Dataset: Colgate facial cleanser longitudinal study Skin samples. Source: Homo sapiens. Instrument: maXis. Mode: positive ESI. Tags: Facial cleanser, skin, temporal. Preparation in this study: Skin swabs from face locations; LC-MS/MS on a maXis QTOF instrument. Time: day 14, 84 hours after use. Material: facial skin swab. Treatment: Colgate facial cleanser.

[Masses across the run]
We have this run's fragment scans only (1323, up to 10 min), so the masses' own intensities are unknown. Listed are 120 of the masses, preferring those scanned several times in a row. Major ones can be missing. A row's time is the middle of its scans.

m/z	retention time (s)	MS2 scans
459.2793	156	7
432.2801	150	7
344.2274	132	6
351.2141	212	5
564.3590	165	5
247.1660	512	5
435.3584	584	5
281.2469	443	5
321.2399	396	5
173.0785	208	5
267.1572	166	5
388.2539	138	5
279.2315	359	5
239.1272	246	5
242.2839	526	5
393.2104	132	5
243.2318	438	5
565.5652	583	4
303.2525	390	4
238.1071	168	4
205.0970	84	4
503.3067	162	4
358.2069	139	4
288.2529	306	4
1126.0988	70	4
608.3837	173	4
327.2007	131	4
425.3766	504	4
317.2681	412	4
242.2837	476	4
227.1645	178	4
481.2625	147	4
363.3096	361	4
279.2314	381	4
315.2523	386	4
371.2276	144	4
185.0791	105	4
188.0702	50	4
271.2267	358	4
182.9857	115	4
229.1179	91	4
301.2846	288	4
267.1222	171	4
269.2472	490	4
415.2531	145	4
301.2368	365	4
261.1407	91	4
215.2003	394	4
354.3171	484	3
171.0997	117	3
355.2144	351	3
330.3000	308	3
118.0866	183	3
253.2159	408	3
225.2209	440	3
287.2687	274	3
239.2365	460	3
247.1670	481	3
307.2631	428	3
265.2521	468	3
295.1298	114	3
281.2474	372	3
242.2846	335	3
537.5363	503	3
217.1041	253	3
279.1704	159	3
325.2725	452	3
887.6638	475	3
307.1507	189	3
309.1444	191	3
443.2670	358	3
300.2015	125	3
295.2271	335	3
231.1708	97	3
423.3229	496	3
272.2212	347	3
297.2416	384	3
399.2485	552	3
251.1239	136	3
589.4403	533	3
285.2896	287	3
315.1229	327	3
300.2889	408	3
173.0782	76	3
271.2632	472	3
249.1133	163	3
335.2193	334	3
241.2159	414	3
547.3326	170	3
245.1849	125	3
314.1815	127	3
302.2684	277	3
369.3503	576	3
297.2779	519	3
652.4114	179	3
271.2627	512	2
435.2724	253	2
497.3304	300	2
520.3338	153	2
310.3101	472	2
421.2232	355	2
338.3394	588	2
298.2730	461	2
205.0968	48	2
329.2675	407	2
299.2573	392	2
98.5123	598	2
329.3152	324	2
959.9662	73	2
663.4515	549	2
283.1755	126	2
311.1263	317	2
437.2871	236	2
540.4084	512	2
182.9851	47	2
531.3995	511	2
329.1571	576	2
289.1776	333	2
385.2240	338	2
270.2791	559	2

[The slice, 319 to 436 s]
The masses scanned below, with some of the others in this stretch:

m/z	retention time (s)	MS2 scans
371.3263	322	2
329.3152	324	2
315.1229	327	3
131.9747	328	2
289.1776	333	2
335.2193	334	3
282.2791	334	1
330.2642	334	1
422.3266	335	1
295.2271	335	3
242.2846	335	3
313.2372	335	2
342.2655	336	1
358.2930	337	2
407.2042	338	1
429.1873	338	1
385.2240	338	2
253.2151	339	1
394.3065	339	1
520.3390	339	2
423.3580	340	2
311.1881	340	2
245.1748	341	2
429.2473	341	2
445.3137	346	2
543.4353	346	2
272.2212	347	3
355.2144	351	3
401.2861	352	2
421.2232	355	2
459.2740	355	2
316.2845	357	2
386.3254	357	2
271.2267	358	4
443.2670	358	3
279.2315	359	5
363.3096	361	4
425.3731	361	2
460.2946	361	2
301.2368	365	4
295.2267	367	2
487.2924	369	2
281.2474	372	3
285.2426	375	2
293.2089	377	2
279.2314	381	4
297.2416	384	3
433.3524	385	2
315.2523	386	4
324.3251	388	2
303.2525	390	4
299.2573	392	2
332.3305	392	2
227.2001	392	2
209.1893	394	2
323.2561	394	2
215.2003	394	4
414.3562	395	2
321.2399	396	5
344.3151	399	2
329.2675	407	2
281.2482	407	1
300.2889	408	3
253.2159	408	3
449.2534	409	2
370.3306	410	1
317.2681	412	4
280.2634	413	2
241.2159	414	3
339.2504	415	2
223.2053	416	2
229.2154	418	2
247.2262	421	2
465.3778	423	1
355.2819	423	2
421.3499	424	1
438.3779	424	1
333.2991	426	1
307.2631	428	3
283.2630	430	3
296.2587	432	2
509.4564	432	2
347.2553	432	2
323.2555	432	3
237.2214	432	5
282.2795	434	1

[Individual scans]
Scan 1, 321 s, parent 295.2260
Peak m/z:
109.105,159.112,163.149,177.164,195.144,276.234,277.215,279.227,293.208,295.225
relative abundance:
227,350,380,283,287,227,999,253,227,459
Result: Composition C18H31O3+; not identified further.

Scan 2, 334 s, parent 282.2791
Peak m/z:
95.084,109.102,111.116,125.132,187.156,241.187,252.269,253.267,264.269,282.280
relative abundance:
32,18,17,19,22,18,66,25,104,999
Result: Composition C18H36NO+; not identified further.
Peak assignments:
- 95.084: C7H11+
- 111.116: C8H15+
- 125.132: C9H17+
- 252.269: C17H34N+
- 264.269: C18H34N+
- 282.280: C18H36NO+ precursor

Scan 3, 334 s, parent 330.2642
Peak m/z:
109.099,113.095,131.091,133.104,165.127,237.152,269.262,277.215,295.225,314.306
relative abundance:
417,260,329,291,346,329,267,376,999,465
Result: Tentative composition C18H36NO4+.

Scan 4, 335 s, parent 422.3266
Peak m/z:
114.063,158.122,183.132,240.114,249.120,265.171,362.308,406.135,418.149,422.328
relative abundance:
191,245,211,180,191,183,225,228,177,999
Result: Tentative composition C25H44NO4+. This scan alone may not settle the call. Some main peaks are unassigned, so the spectrum may be mixed.

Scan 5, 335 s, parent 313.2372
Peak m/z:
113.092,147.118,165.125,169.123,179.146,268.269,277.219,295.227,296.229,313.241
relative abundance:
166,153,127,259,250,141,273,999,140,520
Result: Precursor loses H2O to 295.227. Ranked ion formulas (unconfirmed): C18H33O4+, score 0.56. Top candidate: [M+H]+ of C18H32O4. If C18H33O4+: assigned product ions: 295.227 C18H31O3+, 169.123 C10H17O2+. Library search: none.

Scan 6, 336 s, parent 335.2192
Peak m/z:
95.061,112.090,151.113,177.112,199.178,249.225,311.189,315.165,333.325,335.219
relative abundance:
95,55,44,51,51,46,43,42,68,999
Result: Tentative composition C20H31O4+. This scan alone may not settle the call.

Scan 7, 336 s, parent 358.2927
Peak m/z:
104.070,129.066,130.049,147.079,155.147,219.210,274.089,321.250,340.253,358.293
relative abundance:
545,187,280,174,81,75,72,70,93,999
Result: Tentative composition C20H40NO4+. This scan alone may not settle the call.
Peak assignments:
- 104.070: C4H10NO2+
- 130.049: C5H8NO3+
- 147.079: C10H11O+
- 358.293: C20H40NO4+ precursor

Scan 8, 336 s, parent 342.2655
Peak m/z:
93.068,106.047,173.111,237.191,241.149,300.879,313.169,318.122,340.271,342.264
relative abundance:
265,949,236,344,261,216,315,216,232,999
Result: Composition C19H36NO4+; not identified further. This scan alone may not settle the call. Some main peaks are unassigned, so the spectrum may be mixed.

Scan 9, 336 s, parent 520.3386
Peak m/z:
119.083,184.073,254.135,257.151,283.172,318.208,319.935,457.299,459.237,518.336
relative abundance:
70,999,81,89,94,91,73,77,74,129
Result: Tentatively the lipid LPC 18:2 (C26H50NO7P, [M+H]+).
Peak assignments:
- 184.073: C5H15NO4P+

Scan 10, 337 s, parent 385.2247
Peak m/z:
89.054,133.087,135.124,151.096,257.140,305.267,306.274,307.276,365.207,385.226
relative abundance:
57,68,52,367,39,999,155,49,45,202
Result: [M+H]+ of C17H36O7S; a weak lead is 2-[2-(2-undecoxyethoxy)ethoxy]ethyl hydrogen sulfate, CCCCCCCCCCCOCCOCCOCCOS(=O)(=O)O or something close to it. This scan alone may not settle the call.
Peak assignments:
- 151.096: C6H15O4+
- 305.267: C17H37O4+
- 385.226: C17H37O7S+ precursor

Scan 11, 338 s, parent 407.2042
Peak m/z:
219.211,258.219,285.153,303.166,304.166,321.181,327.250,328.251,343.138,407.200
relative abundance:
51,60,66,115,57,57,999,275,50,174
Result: Comes out with scan 10, and the two masses fit one molecule, C17H36O7S, as [M+H]+ there and [M+Na]+ here. That would make the ion C17H36NaO7S+.
Ranked candidates for C17H36O7S [M+Na]+:
- 2-[2-(2-undecoxyethoxy)ethoxy]ethyl hydrogen sulfate, CCCCCCCCCCCOCCOCCOCCOS(=O)(=O)O (0.38)
- none of these (0.62)
Peak assignments:
- 219.211: C16H27+
- 285.153: C15H25O3S+
- 327.250: C17H36NaO4+

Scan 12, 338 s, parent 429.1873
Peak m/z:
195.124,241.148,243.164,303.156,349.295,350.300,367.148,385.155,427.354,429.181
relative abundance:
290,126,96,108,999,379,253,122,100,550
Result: Comes out with scan 10, and together they fit one molecule, C17H36O7S, as [M+H]+ there and [M+2Na-H]+ here. Going by this scan only: No formula scored well. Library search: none.

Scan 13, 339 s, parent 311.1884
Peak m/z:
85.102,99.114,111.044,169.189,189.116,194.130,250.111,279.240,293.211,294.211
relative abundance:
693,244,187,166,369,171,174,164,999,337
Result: Tentative composition C14H31O5S+. Some main peaks are unassigned, so the spectrum may be mixed.

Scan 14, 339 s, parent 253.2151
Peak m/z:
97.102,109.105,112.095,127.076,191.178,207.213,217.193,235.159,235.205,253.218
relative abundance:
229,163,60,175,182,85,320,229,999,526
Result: Tentatively the lipid FA 16:2 (C16H28O2, [M+H]+).
Peak assignments:
- 97.102: C7H13+
- 127.076: C7H11O2+
- 191.178: C14H23+
- 235.205: C16H27O+
- 253.218: C16H29O2+ precursor

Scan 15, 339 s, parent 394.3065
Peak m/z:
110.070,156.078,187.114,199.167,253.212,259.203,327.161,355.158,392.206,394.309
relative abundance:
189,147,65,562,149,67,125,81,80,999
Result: Tentative composition C22H40N3O3+.
Peak assignments:
- 110.070: C5H8N3+
- 394.309: C22H40N3O3+ precursor

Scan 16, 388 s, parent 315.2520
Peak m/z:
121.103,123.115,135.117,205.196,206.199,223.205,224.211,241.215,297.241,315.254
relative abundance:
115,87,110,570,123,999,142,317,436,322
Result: Likely formula C18H34O4 ([M+H]+, ion C18H35O4+). Likely class: Glycerolipids.
Peak assignments:
- 123.115: C9H15+
- 135.117: C10H15+
- 205.196: C15H25+
- 223.205: C15H27O+
- 241.215: C15H29O2+
- 297.241: C18H33O3+
- 315.254: C18H35O4+ precursor

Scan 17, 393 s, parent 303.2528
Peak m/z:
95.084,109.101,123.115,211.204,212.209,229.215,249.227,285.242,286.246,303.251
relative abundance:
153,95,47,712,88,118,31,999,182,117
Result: Lipid MG 14:0 (C17H34O4, [M+H]+), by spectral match.
Peak assignments:
- 95.084: C7H11+
- 109.101: C8H13+
- 211.204: C14H27O+
- 229.215: C14H29O2+
- 285.242: C17H33O3+
- 303.251: C17H35O4+ precursor

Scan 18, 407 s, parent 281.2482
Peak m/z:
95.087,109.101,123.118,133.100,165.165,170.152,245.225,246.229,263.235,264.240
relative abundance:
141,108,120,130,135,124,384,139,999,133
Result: Composition C18H33O2+; not identified further.
Peak assignments:
- 109.101: C8H13+
- 133.100: C10H13+
- 245.225: C18H29+
- 263.235: C18H31O+

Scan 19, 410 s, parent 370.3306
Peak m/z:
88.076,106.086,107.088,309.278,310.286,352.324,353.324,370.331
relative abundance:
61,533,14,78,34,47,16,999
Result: Level 3: C22H43NO3 | [M+H]+ | FA 18:1 amide of diethanolamine or isomer.
Peak assignments:
- 88.076: C4H10NO+
- 106.086: C4H12NO2+
- 309.278: C20H37O2+
- 370.331: C22H44NO3+ precursor

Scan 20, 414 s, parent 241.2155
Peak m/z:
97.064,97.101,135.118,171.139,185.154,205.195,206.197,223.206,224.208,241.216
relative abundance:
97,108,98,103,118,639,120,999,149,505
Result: Likely formula C15H28O2 ([M+H]+, ion C15H29O2+).
Peak assignments:
- 97.064: C6H9O+
- 97.101: C7H13+
- 185.154: C11H21O2+
- 205.195: C15H25+
- 223.206: C15H27O+
- 241.216: C15H29O2+ precursor

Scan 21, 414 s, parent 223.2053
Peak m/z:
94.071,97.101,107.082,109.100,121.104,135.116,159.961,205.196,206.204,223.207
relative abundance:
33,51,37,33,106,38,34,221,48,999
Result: Elutes with scan 20, and together they fit one molecule, C15H28O2, as [M+H]+ there and [M+H-H2O]+ here. So this ion is probably C15H27O+.
Peak assignments:
- 97.101: C7H13+
- 109.100: C8H13+
- 135.116: C10H15+
- 205.196: C15H25+
- 223.207: C15H27O+ precursor

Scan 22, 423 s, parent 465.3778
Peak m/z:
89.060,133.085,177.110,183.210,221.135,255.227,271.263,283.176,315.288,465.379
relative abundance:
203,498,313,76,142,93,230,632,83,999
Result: Likely formula C25H52O7 ([M+H]+, ion C25H53O7+).
Ranked candidates for C25H52O7 [M+H]+:
- CCCCCCCCCCCCCOCCOCCOCCOCCOCCOCCO (0.34)
- CC(C)CCCCCCCCCCOCCOCCOCCOCCOCCOCCO (0.13)
- none of these (0.53)
Peak assignments:
- 183.210: C13H27+
- 271.263: C17H35O2+
- 283.176: C12H27O7+
- 315.288: C19H39O3+
- 465.379: C25H53O7+ precursor

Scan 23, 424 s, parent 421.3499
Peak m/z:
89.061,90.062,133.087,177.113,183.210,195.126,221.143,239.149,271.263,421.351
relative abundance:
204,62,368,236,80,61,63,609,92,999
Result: Composition C23H49O6+; not identified further. May be an in-source fragment.
Peak assignments:
- 183.210: C13H27+
- 239.149: C10H23O6+
- 271.263: C17H35O2+
- 421.351: C23H49O6+ precursor

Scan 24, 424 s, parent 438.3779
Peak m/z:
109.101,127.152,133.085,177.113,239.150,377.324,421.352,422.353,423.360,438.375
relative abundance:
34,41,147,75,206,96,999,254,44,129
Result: Likely formula C23H48O6 ([M+NH4]+, ion C23H52NO6+). Likely class: Organooxygen compounds.
Ranked candidates for C23H48O6 [M+NH4]+:
- 2-[2-[2-[2-(2-tridecoxyethoxy)ethoxy]ethoxy]ethoxy]ethanol, CCCCCCCCCCCCCOCCOCCOCCOCCOCCO (0.37)
- CCCCCCCCCCC(C)COCCOCCOCCOCCOCCO (in silico) (0.03)
- none of these (0.60)
Peak assignments:
- 377.324: C21H45O5+
- 421.352: C23H49O6+
- 438.375: C23H52NO6+ precursor

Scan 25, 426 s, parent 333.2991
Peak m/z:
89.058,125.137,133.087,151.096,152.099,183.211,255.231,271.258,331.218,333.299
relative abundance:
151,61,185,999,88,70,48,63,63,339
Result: Likely formula C19H40O4 ([M+H]+, ion C19H41O4+). Likely class: Organooxygen compounds.
Ranked candidates for C19H40O4 [M+H]+:
- 2-[2-(2-tridecoxyethoxy)ethoxy]ethanol, CCCCCCCCCCCCCOCCOCCOCCO (0.44)
- 2-[2-(2-tridecan-6-yloxyethoxy)ethoxy]ethanol, CCCCCCCC(CCCCC)OCCOCCOCCO (0.04)
- 2-[2-(2-tridecan-2-yloxyethoxy)ethoxy]ethanol, CCCCCCCCCCCC(C)OCCOCCOCCO (0.03)
- none of these (0.49)
Peak assignments:
- 151.096: C6H15O4+
- 183.211: C13H27+
- 255.231: C16H31O2+
- 333.299: C19H41O4+ precursor

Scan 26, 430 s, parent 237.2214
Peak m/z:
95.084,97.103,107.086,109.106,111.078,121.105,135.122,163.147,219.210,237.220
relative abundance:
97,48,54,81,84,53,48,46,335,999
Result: Likely formula C16H28O ([M+H]+, ion C16H29O+). This scan alone may not settle the call.
Peak assignments:
- 95.084: C7H11+
- 107.086: C8H11+
- 163.147: C12H19+
- 219.210: C16H27+
- 237.220: C16H29O+ precursor

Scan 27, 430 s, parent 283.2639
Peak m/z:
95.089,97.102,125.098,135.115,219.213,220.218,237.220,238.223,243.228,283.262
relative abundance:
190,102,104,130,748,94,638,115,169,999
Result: Composition C18H35O2+; not identified further. This scan alone may not settle the call.

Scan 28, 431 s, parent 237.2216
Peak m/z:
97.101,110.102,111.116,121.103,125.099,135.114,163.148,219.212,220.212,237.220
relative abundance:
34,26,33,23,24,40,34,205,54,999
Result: Likely formula C16H28O ([M+H]+, ion C16H29O+).
Peak assignments:
- 97.101: C7H13+
- 111.116: C8H15+
- 163.148: C12H19+
- 219.212: C16H27+
- 237.220: C16H29O+ precursor

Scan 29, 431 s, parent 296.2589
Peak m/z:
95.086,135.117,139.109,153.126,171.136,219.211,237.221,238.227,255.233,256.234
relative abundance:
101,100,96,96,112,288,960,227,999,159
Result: Tentative composition C18H34NO2+. This scan alone may not settle the call.
Peak assignments:
- 95.086: C7H11+
- 135.117: C10H15+
- 153.126: C10H17O+
- 171.136: C10H19O2+
- 219.211: C16H27+
- 237.221: C16H29O+
- 255.233: C16H31O2+

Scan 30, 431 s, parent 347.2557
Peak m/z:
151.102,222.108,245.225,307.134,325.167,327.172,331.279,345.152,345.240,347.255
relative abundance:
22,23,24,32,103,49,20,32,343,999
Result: Composition C20H36NaO3+; not identified further. Another ion of the same compound would help confirm this.

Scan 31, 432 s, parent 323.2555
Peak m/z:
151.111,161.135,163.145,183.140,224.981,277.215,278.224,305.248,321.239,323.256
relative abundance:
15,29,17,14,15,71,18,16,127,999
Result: Composition C20H35O3+; not identified further. This scan alone may not settle the call.

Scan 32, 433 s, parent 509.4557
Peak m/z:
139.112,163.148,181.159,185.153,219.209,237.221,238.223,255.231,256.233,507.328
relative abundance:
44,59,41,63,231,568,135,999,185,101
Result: Composition C32H61O4+; not identified further.
Peak assignments:
- 139.112: C9H15O+
- 163.148: C12H19+
- 181.159: C12H21O+
- 185.153: C11H21O2+
- 219.209: C16H27+
- 237.221: C16H29O+
- 255.231: C16H31O2+

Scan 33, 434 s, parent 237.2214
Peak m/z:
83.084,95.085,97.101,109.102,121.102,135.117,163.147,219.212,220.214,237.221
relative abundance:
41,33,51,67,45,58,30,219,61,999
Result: Composition C16H29O+; not identified further.
Peak assignments:
- 95.085: C7H11+
- 97.101: C7H13+
- 109.102: C8H13+
- 135.117: C10H15+
- 163.147: C12H19+
- 219.212: C16H27+
- 237.221: C16H29O+ precursor

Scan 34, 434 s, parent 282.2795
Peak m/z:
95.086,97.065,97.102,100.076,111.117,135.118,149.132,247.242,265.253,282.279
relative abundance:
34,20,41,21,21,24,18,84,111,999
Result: Composition C18H36NO+; not identified further. Likely class: Fatty Acyls.
Peak assignments:
- 95.086: C7H11+
- 97.065: C6H9O+
- 97.102: C7H13+
- 100.076: C5H10NO+
- 111.117: C8H15+
- 135.118: C10H15+
- 149.132: C11H17+
- 247.242: C18H31+
- 265.253: C18H33O+
- 282.279: C18H36NO+ precursor

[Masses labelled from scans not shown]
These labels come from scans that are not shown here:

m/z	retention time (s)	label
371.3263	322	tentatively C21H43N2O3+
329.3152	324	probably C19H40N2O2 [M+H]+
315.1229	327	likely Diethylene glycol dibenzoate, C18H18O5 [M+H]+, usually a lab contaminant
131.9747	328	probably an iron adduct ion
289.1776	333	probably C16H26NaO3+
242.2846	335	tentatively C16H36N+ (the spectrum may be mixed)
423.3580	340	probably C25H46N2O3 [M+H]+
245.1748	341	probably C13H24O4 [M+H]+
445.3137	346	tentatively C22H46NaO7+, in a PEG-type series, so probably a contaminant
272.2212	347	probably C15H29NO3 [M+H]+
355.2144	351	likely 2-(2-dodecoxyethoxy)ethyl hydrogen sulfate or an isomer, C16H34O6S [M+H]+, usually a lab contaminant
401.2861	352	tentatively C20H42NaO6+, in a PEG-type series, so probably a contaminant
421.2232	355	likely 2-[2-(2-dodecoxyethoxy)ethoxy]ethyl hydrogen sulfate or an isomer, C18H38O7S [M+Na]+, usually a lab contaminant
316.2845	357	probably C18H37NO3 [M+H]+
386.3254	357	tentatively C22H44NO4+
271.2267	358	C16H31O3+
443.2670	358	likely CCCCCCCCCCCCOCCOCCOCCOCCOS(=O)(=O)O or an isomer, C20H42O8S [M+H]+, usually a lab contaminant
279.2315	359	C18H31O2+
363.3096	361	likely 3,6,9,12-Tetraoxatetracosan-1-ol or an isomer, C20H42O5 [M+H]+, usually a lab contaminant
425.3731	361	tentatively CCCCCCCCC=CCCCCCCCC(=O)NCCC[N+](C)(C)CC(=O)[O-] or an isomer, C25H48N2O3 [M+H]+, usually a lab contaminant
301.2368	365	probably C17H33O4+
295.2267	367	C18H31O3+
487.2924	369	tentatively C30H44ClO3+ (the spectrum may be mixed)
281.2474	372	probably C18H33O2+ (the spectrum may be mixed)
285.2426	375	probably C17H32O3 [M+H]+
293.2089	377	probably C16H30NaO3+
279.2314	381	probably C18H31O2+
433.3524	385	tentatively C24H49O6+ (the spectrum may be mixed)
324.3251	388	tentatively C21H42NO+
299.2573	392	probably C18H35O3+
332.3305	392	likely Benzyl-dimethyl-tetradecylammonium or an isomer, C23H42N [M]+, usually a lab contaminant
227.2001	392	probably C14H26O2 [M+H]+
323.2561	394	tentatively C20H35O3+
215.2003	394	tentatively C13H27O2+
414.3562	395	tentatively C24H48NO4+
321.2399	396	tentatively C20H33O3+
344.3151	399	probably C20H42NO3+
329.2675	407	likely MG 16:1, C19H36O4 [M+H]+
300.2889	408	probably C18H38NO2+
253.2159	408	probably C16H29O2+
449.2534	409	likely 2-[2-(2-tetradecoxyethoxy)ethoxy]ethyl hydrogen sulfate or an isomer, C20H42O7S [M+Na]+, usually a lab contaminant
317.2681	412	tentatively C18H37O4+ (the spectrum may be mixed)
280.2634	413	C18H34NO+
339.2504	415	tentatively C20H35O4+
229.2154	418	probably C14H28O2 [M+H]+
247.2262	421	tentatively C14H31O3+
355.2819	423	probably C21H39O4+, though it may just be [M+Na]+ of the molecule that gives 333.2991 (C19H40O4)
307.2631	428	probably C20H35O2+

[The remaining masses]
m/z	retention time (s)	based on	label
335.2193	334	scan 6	tentatively C20H31O4+
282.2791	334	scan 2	C18H36NO+
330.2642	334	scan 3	tentatively C18H36NO4+
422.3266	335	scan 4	tentatively C25H44NO4+ (the spectrum may be mixed)
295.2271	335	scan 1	probably C18H31O3+
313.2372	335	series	probably an ethoxylated polymer, in a series with steps of C2H4O
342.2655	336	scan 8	probably C19H36NO4+ (the spectrum may be mixed)
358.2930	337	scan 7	tentatively C20H40NO4+
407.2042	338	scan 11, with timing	probably [M+Na]+ of the molecule that gives 385.2240 (C17H36O7S), usually a lab contaminant
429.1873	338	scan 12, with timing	probably [M+2Na-H]+ of the molecule that gives 385.2240 (C17H36O7S), usually a lab contaminant
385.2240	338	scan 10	tentatively 2-[2-(2-undecoxyethoxy)ethoxy]ethyl hydrogen sulfate or an isomer, C17H36O7S [M+H]+, usually a lab contaminant
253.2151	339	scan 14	tentatively FA 16:2, C16H28O2 [M+H]+
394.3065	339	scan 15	tentatively C22H40N3O3+
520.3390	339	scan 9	tentatively LPC 18:2, C26H50NO7P [M+H]+
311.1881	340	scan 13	tentatively C14H31O5S+ (the spectrum may be mixed)
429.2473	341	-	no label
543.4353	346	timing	probably [2M+H]+ of the molecule that gives 272.2212 (C15H29NO3)
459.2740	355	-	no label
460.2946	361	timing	probably [M+NH4]+ of the molecule that gives 443.2670 (likely CCCCCCCCCCCCOCCOCCOCCOCCOS(=O)(=O)O or an isomer), usually a lab contaminant
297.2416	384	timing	probably [M+H-H2O]+ of the molecule that gives 315.2523 (C18H34O4)
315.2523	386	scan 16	probably C18H34O4 [M+H]+
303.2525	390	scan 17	putatively MG 14:0, C17H34O4 [M+H]+
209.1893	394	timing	probably [M+H-H2O]+ of the molecule that gives 227.2001 (C14H26O2)
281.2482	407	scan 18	C18H33O2+
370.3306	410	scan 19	tentatively FA 18:1 amide of diethanolamine or an isomer, C22H43NO3 [M+H]+, usually a lab contaminant
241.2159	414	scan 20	probably C15H28O2 [M+H]+
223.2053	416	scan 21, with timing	probably [M+H-H2O]+ of the molecule that gives 241.2159 (C15H28O2)
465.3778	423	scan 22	probably C25H52O7 [M+H]+, in a PEG-type series, so probably a contaminant
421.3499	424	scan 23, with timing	probably [M+H]+ of the molecule that gives 438.3779 (C23H48O6)
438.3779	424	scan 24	probably C23H48O6 [M+NH4]+
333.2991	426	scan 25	probably C19H40O4 [M+H]+, in a PEG-type series, so probably a contaminant
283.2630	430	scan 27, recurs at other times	probably C18H35O2+ (perhaps background, or a peak's tail)
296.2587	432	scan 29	tentatively C18H34NO2+
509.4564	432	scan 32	C32H61O4+
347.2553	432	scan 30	probably C20H36NaO3+
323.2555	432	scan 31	probably C20H35O3+
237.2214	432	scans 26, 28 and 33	probably C16H28O [M+H]+
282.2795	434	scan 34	C18H36NO+

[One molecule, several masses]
- At 338 s, 3 masses probably come from one molecule, tentatively 2-[2-(2-undecoxyethoxy)ethoxy]ethyl hydrogen sulfate or an isomer (C17H36O7S), usually a lab contaminant: 385.2240 [M+H]+, 407.2042 [M+Na]+ and 429.1873 [M+2Na-H]+.
- At 347 s, 2 masses probably come from one molecule, C15H29NO3: 272.2212 [M+H]+ and 543.4353 [2M+H]+.
- At 358 s, 2 masses probably come from one molecule, likely CCCCCCCCCCCCOCCOCCOCCOCCOS(=O)(=O)O or an isomer (C20H42O8S), usually a lab contaminant: 443.2670 [M+H]+ and 460.2946 [M+NH4]+.
- At 386 s, 2 masses probably come from one molecule, C18H34O4: 315.2523 [M+H]+ and 297.2416 [M+H-H2O]+.
- At 392 s, 2 masses probably come from one molecule, C14H26O2: 227.2001 [M+H]+ and 209.1893 [M+H-H2O]+.
- At 414 s, 2 masses probably come from one molecule, C15H28O2: 241.2159 [M+H]+ and 223.2053 [M+H-H2O]+.
- At 424 s, 2 masses probably come from one molecule, C23H48O6: 438.3779 [M+NH4]+ and 421.3499 [M+H]+.